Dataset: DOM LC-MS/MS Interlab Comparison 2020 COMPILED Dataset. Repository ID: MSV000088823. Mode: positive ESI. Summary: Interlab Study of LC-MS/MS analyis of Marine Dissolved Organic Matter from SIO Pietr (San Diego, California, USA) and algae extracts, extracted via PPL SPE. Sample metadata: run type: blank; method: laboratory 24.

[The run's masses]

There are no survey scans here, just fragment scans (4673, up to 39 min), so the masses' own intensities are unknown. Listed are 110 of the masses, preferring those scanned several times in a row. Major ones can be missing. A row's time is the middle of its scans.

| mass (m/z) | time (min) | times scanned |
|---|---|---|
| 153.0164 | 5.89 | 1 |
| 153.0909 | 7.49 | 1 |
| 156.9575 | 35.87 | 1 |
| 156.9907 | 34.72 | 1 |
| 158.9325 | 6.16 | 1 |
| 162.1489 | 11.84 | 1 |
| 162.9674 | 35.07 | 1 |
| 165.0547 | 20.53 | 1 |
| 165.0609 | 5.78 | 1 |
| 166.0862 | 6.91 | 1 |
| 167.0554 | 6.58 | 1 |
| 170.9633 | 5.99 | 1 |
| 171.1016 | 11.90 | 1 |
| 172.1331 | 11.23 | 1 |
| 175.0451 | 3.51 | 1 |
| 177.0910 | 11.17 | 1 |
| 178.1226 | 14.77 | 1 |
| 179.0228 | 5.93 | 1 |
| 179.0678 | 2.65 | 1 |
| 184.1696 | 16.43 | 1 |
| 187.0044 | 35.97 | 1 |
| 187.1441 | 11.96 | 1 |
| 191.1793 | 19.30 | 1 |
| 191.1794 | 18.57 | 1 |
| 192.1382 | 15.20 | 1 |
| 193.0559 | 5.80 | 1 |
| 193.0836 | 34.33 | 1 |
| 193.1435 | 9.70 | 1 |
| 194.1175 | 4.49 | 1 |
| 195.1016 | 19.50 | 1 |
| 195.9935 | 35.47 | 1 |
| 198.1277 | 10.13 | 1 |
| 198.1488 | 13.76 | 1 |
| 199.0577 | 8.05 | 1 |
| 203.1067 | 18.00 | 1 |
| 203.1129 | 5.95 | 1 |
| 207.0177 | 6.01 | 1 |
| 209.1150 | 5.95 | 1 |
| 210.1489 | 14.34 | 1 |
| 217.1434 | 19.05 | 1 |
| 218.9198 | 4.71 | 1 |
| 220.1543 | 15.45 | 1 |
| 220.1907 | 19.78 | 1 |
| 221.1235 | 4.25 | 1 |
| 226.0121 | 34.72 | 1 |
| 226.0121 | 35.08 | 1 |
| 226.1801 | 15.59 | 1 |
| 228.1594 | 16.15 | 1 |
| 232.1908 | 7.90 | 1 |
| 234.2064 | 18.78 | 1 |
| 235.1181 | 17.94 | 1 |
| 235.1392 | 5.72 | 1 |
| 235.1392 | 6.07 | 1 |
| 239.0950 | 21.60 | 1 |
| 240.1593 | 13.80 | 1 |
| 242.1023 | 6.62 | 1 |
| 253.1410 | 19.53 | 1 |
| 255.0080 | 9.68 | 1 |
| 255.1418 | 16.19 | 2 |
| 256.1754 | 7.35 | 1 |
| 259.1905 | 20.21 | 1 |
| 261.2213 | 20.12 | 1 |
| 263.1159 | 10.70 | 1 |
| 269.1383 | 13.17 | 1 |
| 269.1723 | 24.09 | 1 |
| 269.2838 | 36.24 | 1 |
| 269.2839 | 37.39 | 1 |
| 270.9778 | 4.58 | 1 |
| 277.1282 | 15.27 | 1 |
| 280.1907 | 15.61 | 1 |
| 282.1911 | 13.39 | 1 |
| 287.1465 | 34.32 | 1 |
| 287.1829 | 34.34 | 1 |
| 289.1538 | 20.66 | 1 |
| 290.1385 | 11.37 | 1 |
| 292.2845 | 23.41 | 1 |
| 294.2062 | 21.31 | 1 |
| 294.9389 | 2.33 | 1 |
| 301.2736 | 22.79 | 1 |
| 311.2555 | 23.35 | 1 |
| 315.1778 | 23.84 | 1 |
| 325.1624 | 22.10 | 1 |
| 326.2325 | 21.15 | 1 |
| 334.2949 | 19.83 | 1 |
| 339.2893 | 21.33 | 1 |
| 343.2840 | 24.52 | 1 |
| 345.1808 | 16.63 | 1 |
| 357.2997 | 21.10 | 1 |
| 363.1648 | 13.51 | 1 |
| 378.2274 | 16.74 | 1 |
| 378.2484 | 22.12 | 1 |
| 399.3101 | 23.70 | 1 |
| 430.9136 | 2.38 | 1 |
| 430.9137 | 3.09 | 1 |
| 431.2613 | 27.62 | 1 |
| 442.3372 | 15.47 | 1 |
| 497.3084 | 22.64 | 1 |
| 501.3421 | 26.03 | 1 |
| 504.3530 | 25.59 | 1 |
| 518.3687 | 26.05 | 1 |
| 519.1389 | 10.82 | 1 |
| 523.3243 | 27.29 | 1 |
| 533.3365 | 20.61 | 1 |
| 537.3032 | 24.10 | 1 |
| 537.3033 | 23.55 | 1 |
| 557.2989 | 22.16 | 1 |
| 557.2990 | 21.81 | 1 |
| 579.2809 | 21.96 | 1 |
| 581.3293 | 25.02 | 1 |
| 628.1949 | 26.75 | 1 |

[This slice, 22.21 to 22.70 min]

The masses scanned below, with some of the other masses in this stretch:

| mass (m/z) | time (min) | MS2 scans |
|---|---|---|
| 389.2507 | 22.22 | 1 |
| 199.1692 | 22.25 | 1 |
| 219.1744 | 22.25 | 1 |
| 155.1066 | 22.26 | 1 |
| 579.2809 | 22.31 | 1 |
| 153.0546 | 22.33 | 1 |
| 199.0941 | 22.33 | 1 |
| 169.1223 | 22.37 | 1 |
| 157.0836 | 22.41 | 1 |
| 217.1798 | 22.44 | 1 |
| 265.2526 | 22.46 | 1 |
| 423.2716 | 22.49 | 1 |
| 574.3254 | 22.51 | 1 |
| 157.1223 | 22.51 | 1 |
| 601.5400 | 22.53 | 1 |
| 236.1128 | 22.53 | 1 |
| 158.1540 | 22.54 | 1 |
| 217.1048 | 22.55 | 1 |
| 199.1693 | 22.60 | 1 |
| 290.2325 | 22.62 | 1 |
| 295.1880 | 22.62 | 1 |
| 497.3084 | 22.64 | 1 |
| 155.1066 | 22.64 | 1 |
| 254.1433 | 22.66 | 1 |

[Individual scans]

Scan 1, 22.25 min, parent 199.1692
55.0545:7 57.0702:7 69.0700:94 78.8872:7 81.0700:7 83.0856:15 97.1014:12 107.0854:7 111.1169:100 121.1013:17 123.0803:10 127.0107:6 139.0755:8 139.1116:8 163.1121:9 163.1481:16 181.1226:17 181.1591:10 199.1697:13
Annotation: Composition C12H23O2+; not identified further. Confidence 1.00.
Annotated peaks: m/z 55.0545 C4H7+; m/z 57.0702 C4H9+; m/z 69.0700 C5H9+; m/z 81.0700 C6H9+; m/z 83.0856 C6H11+; m/z 97.1014 C7H13+; m/z 107.0854 C8H11+; m/z 111.1169 C8H15+ (loss of C4H8O2); m/z 121.1013 C9H13+; m/z 139.1116 C9H15O+ (loss of C3H8O); m/z 163.1481 C12H19+ (loss of 2 H2O); m/z 181.1591 C12H21O+ (loss of H2O); m/z 199.1697 C12H23O2+ (precursor)

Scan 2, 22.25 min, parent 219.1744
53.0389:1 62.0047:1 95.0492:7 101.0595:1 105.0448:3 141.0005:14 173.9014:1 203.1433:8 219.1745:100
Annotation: Ion formula probably C15H23O+.

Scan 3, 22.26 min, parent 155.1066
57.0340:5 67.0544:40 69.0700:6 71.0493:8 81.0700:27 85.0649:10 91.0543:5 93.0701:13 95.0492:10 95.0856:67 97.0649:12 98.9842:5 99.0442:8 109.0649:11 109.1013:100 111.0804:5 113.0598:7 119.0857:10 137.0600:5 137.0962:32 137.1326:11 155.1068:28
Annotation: C9H15O2+; most likely C9H14O2 as [M+H]+. No structure assigned. Confidence 0.82.
Annotated peaks: m/z 57.0340 C3H5O+ (loss of C6H10O); m/z 67.0544 C5H7+ (loss of C4H8O2); m/z 69.0700 C5H9+ (loss of C4H6O2); m/z 71.0493 C4H7O+ (loss of C5H8O); m/z 81.0700 C6H9+ (loss of C3H6O2); m/z 85.0649 C5H9O+ (loss of C4H6O); m/z 91.0543 C7H7+; m/z 93.0701 C7H9+ (loss of C2H6O2); m/z 95.0492 C6H7O+ (loss of C3H8O); m/z 95.0856 C7H11+ (loss of C2H4O2); m/z 97.0649 C6H9O+ (loss of C3H6O); m/z 99.0442 C5H7O2+ (loss of C4H8); m/z 109.0649 C7H9O+ (loss of C2H6O); m/z 109.1013 C8H13+ (loss of CH2O2); m/z 111.0804 C7H11O+ (loss of C2H4O); m/z 113.0598 C6H9O2+ (loss of C3H6); m/z 119.0857 C9H11+ (loss of 2 H2O); m/z 137.0962 C9H13O+ (loss of H2O); m/z 155.1068 C9H15O2+ (precursor)
Possible structures for C9H14O2 [M+H]+ (probability): 5-pent-1-enyloxolan-2-one, CCCC=CC1CCC(=O)O1: 18%; other: 82%

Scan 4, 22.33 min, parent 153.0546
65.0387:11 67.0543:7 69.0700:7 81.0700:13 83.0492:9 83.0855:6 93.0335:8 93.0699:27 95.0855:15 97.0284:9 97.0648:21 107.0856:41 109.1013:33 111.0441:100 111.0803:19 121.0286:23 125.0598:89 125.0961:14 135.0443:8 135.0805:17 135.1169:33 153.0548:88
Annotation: C8H9O3+; most likely C8H8O3 as [M+H]+. No structure assigned. Confidence 0.74.
Annotated peaks: m/z 65.0387 C5H5+ (loss of C3H4O3); m/z 67.0543 C5H7+ (loss of C3H2O3); m/z 69.0700 C5H9+ (loss of C3O3); m/z 81.0700 C6H9+ (loss of C2O3); m/z 83.0492 C5H7O+ (loss of C3H2O2); m/z 93.0335 C6H5O+ (loss of C2H4O2); m/z 97.0284 C5H5O2+ (loss of C3H4O); m/z 97.0648 C6H9O+ (loss of C2O2); m/z 111.0441 C6H7O2+ (loss of C2H2O); m/z 121.0286 C7H5O2+ (loss of CH4O); m/z 125.0598 C7H9O2+ (loss of CO); m/z 135.0443 C8H7O2+ (loss of H2O); m/z 153.0548 C8H9O3+ (precursor)

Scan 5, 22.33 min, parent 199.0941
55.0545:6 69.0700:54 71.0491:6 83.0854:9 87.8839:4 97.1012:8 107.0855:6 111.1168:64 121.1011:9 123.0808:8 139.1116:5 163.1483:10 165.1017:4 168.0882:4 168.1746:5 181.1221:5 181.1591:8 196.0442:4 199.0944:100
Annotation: Ion formula probably C8H16NaO4+. Confidence 0.68.
Annotated peaks: m/z 55.0545 C4H7+; m/z 69.0700 C5H9+; m/z 71.0491 C4H7O+; m/z 83.0854 C6H11+; m/z 97.1012 C7H13+; m/z 107.0855 C8H11+; m/z 123.0808 C8H11O+; m/z 199.0944 C8H16NaO4+ (precursor)

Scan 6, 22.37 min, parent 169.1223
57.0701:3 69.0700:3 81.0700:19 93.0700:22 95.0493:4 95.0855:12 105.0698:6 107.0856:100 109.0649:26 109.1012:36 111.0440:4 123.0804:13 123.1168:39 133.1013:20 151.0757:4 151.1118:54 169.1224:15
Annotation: C10H17O2+; most likely C10H16O2 as [M+H]+. No structure assigned. Confidence 0.96.
Annotated peaks: m/z 81.0700 C6H9+ (loss of C4H8O2); m/z 93.0700 C7H9+ (loss of C3H8O2); m/z 95.0493 C6H7O+ (loss of C4H10O); m/z 95.0855 C7H11+ (loss of C3H6O2); m/z 105.0698 C8H9+; m/z 107.0856 C8H11+ (loss of C2H6O2); m/z 109.0649 C7H9O+ (loss of C3H8O); m/z 109.1012 C8H13+ (loss of C2H4O2); m/z 111.0440 C6H7O2+ (loss of C4H10); m/z 123.0804 C8H11O+ (loss of C2H6O); m/z 123.1168 C9H15+ (loss of CH2O2); m/z 133.1013 C10H13+ (loss of 2 H2O); m/z 151.1118 C10H15O+ (loss of H2O); m/z 169.1224 C10H17O2+ (precursor)

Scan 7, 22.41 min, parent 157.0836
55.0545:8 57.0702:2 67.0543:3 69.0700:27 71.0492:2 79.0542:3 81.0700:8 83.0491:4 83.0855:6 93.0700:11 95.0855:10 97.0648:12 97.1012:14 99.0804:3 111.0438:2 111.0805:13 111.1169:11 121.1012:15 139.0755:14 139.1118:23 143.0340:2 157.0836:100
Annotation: C6H14NaO3+; most likely C6H14O3 as [M+Na]+. No structure assigned.

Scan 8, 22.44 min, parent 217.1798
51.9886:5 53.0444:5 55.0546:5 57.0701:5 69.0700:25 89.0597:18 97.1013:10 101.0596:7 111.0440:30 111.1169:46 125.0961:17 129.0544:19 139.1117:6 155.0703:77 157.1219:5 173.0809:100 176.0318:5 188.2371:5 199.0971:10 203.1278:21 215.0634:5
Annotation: C12H25O3+; most likely C12H24O3 as [M+H]+. No structure assigned.

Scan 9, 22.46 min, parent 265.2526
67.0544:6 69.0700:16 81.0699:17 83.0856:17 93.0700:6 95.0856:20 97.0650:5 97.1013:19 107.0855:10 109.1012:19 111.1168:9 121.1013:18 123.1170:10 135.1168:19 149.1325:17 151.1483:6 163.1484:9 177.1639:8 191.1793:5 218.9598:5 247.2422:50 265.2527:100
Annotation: Lipid FA 18:1 (C18H34O2, [M+H-H2O]+), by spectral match. The chain is known only by its carbons and double bonds.
Annotated peaks: m/z 67.0544 C5H7+; m/z 69.0700 C5H9+; m/z 81.0699 C6H9+; m/z 83.0856 C6H11+; m/z 93.0700 C7H9+; m/z 95.0856 C7H11+; m/z 97.0650 C6H9O+; m/z 97.1013 C7H13+; m/z 107.0855 C8H11+; m/z 109.1012 C8H13+; m/z 111.1168 C8H15+; m/z 121.1013 C9H13+; m/z 123.1170 C9H15+; m/z 135.1168 C10H15+; m/z 149.1325 C11H17+; m/z 151.1483 C11H19+; m/z 163.1484 C12H19+; m/z 177.1639 C13H21+ (loss of C5H12O); m/z 191.1793 C14H23+ (loss of C4H10O); m/z 247.2422 C18H31+ (loss of H2O); m/z 265.2527 C18H33O+ (precursor)

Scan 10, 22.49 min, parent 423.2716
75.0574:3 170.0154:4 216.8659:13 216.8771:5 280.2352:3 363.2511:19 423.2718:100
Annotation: Ion formula probably C22H40NaO6+.

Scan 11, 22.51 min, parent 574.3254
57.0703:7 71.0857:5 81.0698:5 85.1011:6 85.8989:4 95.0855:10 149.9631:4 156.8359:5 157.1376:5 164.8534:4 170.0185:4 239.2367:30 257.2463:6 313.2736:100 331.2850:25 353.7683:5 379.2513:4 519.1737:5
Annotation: Tentatively the lipid SQMG 16:0 (C25H48O11S, [M+NH4]+). Confidence 0.56.
Annotated peaks: m/z 57.0703 C4H9+; m/z 71.0857 C5H11+; m/z 81.0698 C6H9+; m/z 85.1011 C6H13+; m/z 95.0855 C7H11+; m/z 239.2367 C16H31O+; m/z 313.2736 C19H37O3+; m/z 331.2850 C19H39O4+; m/z 379.2513 C19H39O5S+

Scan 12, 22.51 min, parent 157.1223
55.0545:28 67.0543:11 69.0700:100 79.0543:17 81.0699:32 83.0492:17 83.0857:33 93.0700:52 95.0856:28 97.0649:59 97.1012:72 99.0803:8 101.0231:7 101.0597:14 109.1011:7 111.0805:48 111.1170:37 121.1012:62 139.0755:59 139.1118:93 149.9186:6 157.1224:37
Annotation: C9H17O2+; most likely C9H16O2 as [M+H]+. No structure assigned. Confidence 0.94.
Annotated peaks: m/z 55.0545 C4H7+; m/z 67.0543 C5H7+ (loss of C4H10O2); m/z 69.0700 C5H9+ (loss of C4H8O2); m/z 79.0543 C6H7+; m/z 81.0699 C6H9+ (loss of C3H8O2); m/z 83.0492 C5H7O+ (loss of C4H10O); m/z 83.0857 C6H11+ (loss of C3H6O2); m/z 93.0700 C7H9+; m/z 95.0856 C7H11+ (loss of C2H6O2); m/z 97.0649 C6H9O+ (loss of C3H8O); m/z 97.1012 C7H13+ (loss of C2H4O2); m/z 99.0803 C6H11O+ (loss of C3H6O); m/z 101.0597 C5H9O2+ (loss of C4H8); m/z 109.1011 C8H13+ (loss of CH4O2); m/z 111.0805 C7H11O+ (loss of C2H6O); m/z 111.1170 C8H15+ (loss of CH2O2); m/z 121.1012 C9H13+ (loss of 2 H2O); m/z 139.1118 C9H15O+ (loss of H2O); m/z 157.1224 C9H17O2+ (precursor)
Possible structures for C9H16O2 [M+H]+ (probability): Hept-trans-2-en-1-yl acetate, CCCCC=CCOC(C)=O: 3%; hex-2-en-1-yl propanoate, CCCC=CCOC(=O)CC: 3%; Delta-nonalactone, CCCCC1CCCC(=O)O1: 3%; Allyl hexanoate, C=CCOC(=O)CCCCC: 3%; other: 88%

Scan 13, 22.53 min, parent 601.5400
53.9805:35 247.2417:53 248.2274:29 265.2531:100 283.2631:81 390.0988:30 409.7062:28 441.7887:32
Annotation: Composition C36H73O6+; not identified further. Confidence 0.90.
Annotated peaks: m/z 247.2417 C18H31+; m/z 265.2531 C18H33O+; m/z 283.2631 C18H35O2+

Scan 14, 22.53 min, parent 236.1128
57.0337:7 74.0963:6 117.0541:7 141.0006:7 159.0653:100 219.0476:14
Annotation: Likely triacetin, CC(=O)OCC(COC(C)=O)OC(C)=O or a close isomer (C9H14O6, [M+NH4]+). Confidence 0.81.
Annotated peaks: m/z 57.0337 C3H5O+; m/z 117.0541 C5H9O3+; m/z 159.0653 C7H11O4+ (loss of C2H7NO2)
Possible structures for C9H14O6 [M+NH4]+ (probability): triacetin, CC(=O)OCC(COC(C)=O)OC(C)=O: 41%; 1,1-diacetyloxypropan-2-yl acetate, CC(=O)OC(C)C(OC(C)=O)OC(C)=O: 4%; other: 55%

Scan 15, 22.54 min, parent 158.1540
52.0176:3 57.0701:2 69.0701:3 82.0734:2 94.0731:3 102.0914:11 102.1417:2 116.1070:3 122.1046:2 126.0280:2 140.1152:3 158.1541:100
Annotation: C9H20NO+; most likely C9H19NO as [M+H]+. No structure assigned. Confidence 0.95.
Annotated peaks: m/z 57.0701 C4H9+; m/z 69.0701 C5H9+ (loss of C4H11NO); m/z 102.0914 C5H12NO+ (loss of C4H8); m/z 116.1070 C6H14NO+ (loss of C3H6); m/z 158.1541 C9H20NO+ (precursor)
Possible structures for C9H19NO [M+H]+ (probability): 3-methyl-N-[(2-methylpropan-2-yl)oxy]cyclobutan-1-amine, CC1CC(NOC(C)(C)C)C1: 12%; 3-methyl-N-(2-methylpropyl)butanamide, CC(C)CNC(=O)CC(C)C: 4%; N,N-dibutylformamide, CCCCN(C=O)CCCC: 4%; other: 80%

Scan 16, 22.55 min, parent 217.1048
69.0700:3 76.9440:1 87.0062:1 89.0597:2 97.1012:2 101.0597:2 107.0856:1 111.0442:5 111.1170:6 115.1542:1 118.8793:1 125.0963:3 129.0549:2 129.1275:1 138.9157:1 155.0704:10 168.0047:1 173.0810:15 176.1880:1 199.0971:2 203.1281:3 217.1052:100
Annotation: Fragments with one fitting formula: 173.0810 C8H13O4+, 107.0856 C8H11+, 89.0597 C4H9O2+. Often a marker: 89.0597 (polyethylene glycol unit); isomers are possible. Ranked ion formulas (unconfirmed): C8H18NaO5+, score 0.49. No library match.

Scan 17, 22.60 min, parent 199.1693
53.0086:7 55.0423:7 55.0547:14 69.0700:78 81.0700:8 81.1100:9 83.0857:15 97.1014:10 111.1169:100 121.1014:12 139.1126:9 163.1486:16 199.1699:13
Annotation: C12H23O2+; most likely C12H22O2 as [M+H]+. No structure assigned. Confidence 0.71.
Annotated peaks: m/z 55.0547 C4H7+; m/z 69.0700 C5H9+; m/z 81.0700 C6H9+; m/z 83.0857 C6H11+; m/z 97.1014 C7H13+; m/z 111.1169 C8H15+ (loss of C4H8O2); m/z 121.1014 C9H13+; m/z 139.1126 C9H15O+ (loss of C3H8O); m/z 163.1486 C12H19+ (loss of 2 H2O); m/z 199.1699 C12H23O2+ (precursor)

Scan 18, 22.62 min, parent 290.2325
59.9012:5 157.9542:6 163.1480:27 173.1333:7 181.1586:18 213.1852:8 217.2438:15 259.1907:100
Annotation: C15H32NO4+; most likely C15H28O4 as [M+NH4]+. No structure assigned. Confidence 0.98.
Annotated peaks: m/z 163.1480 C12H19+; m/z 173.1333 C13H17+; m/z 181.1586 C12H21O+; m/z 213.1852 C13H25O2+ (loss of C2H7NO2); m/z 259.1907 C14H27O4+ (loss of CH5N)

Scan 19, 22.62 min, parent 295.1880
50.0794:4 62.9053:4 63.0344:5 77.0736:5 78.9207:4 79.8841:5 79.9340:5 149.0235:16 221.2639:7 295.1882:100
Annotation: Elutes with scan 18, and together they fit one molecule, C15H28O4, as [M+NH4]+ there and [M+Na]+ here. The ion is then C15H28NaO4+.

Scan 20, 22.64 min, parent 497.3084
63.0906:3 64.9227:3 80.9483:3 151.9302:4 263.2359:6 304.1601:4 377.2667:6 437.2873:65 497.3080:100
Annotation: Ion formula probably C25H46NaO8+. Confidence 0.88.
Annotated peaks: m/z 377.2667 C21H38NaO4+; m/z 437.2873 C23H42NaO6+ (loss of C2H4O2); m/z 497.3080 C25H46NaO8+ (precursor)

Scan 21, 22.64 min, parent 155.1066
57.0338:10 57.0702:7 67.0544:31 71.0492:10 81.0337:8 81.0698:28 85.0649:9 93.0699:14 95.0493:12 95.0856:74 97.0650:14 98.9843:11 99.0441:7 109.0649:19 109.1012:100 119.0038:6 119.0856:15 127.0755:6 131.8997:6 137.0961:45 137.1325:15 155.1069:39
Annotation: C9H15O2+; most likely C9H14O2 as [M+H]+. No structure assigned. Confidence 0.80.
Annotated peaks: m/z 57.0338 C3H5O+ (loss of C6H10O); m/z 57.0702 C4H9+ (loss of C5H6O2); m/z 67.0544 C5H7+ (loss of C4H8O2); m/z 71.0492 C4H7O+ (loss of C5H8O); m/z 81.0337 C5H5O+ (loss of C4H10O); m/z 81.0698 C6H9+ (loss of C3H6O2); m/z 85.0649 C5H9O+ (loss of C4H6O); m/z 93.0699 C7H9+ (loss of C2H6O2); m/z 95.0493 C6H7O+ (loss of C3H8O); m/z 95.0856 C7H11+ (loss of C2H4O2); m/z 97.0650 C6H9O+ (loss of C3H6O); m/z 99.0441 C5H7O2+ (loss of C4H8); m/z 109.0649 C7H9O+ (loss of C2H6O); m/z 109.1012 C8H13+ (loss of CH2O2); m/z 119.0856 C9H11+ (loss of 2 H2O); m/z 127.0755 C7H11O2+ (loss of C2H4); m/z 137.0961 C9H13O+ (loss of H2O); m/z 155.1069 C9H15O2+ (precursor)
Possible structures for C9H14O2 [M+H]+ (probability): 5-pent-1-enyloxolan-2-one, CCCC=CC1CCC(=O)O1: 17%; other: 83%

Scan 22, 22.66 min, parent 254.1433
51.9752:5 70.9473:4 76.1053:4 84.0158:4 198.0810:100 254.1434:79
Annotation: Likely Irgarol, CSc1nc(NC2CC2)nc(NC(C)(C)C)n1 (C11H19N5S, [M+H]+). Confidence 0.90. Class: Triazines.
Annotated peaks: m/z 198.0810 C7H12N5S+ from *Nc1nc(NC2CC2)nc(SC)n1; m/z 254.1434 C11H20N5S+ (precursor)
Possible structures for C11H19N5S [M+H]+ (probability): Irgarol, CSc1nc(NC2CC2)nc(NC(C)(C)C)n1: 90%; other: 10%

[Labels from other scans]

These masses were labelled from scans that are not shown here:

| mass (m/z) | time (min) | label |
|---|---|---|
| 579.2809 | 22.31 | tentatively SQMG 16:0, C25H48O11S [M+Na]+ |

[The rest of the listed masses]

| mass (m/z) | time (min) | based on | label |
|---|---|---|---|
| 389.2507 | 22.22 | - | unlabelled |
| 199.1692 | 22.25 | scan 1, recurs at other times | C12H23O2+ (perhaps background, or a peak's tail) |
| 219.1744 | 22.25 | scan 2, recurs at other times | tentatively C15H23O+ (perhaps background, or a peak's tail) |
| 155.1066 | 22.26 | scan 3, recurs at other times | probably C9H14O2 [M+H]+ (perhaps background, or a peak's tail) |
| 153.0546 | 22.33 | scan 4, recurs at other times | probably C8H8O3 [M+H]+ (perhaps background, or a peak's tail) |
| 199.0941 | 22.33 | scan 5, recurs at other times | tentatively C8H16NaO4+ (perhaps background, or a peak's tail) |
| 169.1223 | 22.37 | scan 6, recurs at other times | probably C10H16O2 [M+H]+ (perhaps background, or a peak's tail) |
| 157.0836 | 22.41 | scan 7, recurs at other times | probably C6H14O3 [M+Na]+ (perhaps background, or a peak's tail) |
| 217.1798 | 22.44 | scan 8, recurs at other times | probably C12H24O3 [M+H]+ (perhaps background, or a peak's tail) |
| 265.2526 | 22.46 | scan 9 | putatively FA 18:1, C18H34O2 [M+H-H2O]+ |
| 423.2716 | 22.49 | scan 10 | tentatively C22H40NaO6+ |
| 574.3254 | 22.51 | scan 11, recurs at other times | tentatively SQMG 16:0, C25H48O11S [M+NH4]+ (perhaps background, or a peak's tail) |
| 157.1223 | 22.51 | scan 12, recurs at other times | probably C9H16O2 [M+H]+ (perhaps background, or a peak's tail) |
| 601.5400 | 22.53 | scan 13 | C36H73O6+ |
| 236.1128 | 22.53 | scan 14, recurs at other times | likely triacetin or an isomer, C9H14O6 [M+NH4]+ (perhaps background, or a peak's tail) |
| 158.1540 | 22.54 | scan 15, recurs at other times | probably C9H19NO [M+H]+ (perhaps background, or a peak's tail) |
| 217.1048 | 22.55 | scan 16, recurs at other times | unlabelled (perhaps background, or a peak's tail) |
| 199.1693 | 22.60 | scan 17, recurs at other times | probably C12H22O2 [M+H]+ (perhaps background, or a peak's tail) |
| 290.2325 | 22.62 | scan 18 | probably C15H28O4 [M+NH4]+ |
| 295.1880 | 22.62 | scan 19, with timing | probably [M+Na]+ of the molecule that gives 290.2325 (C15H28O4) |
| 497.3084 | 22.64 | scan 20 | tentatively C25H46NaO8+ |
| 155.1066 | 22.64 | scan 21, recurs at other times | probably C9H14O2 [M+H]+ (perhaps background, or a peak's tail) |
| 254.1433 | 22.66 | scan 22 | likely Irgarol, C11H19N5S [M+H]+ |

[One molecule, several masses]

- At 22.62 min, 2 masses probably come from one molecule, C15H28O4: 290.2325 [M+NH4]+ and 295.1880 [M+Na]+.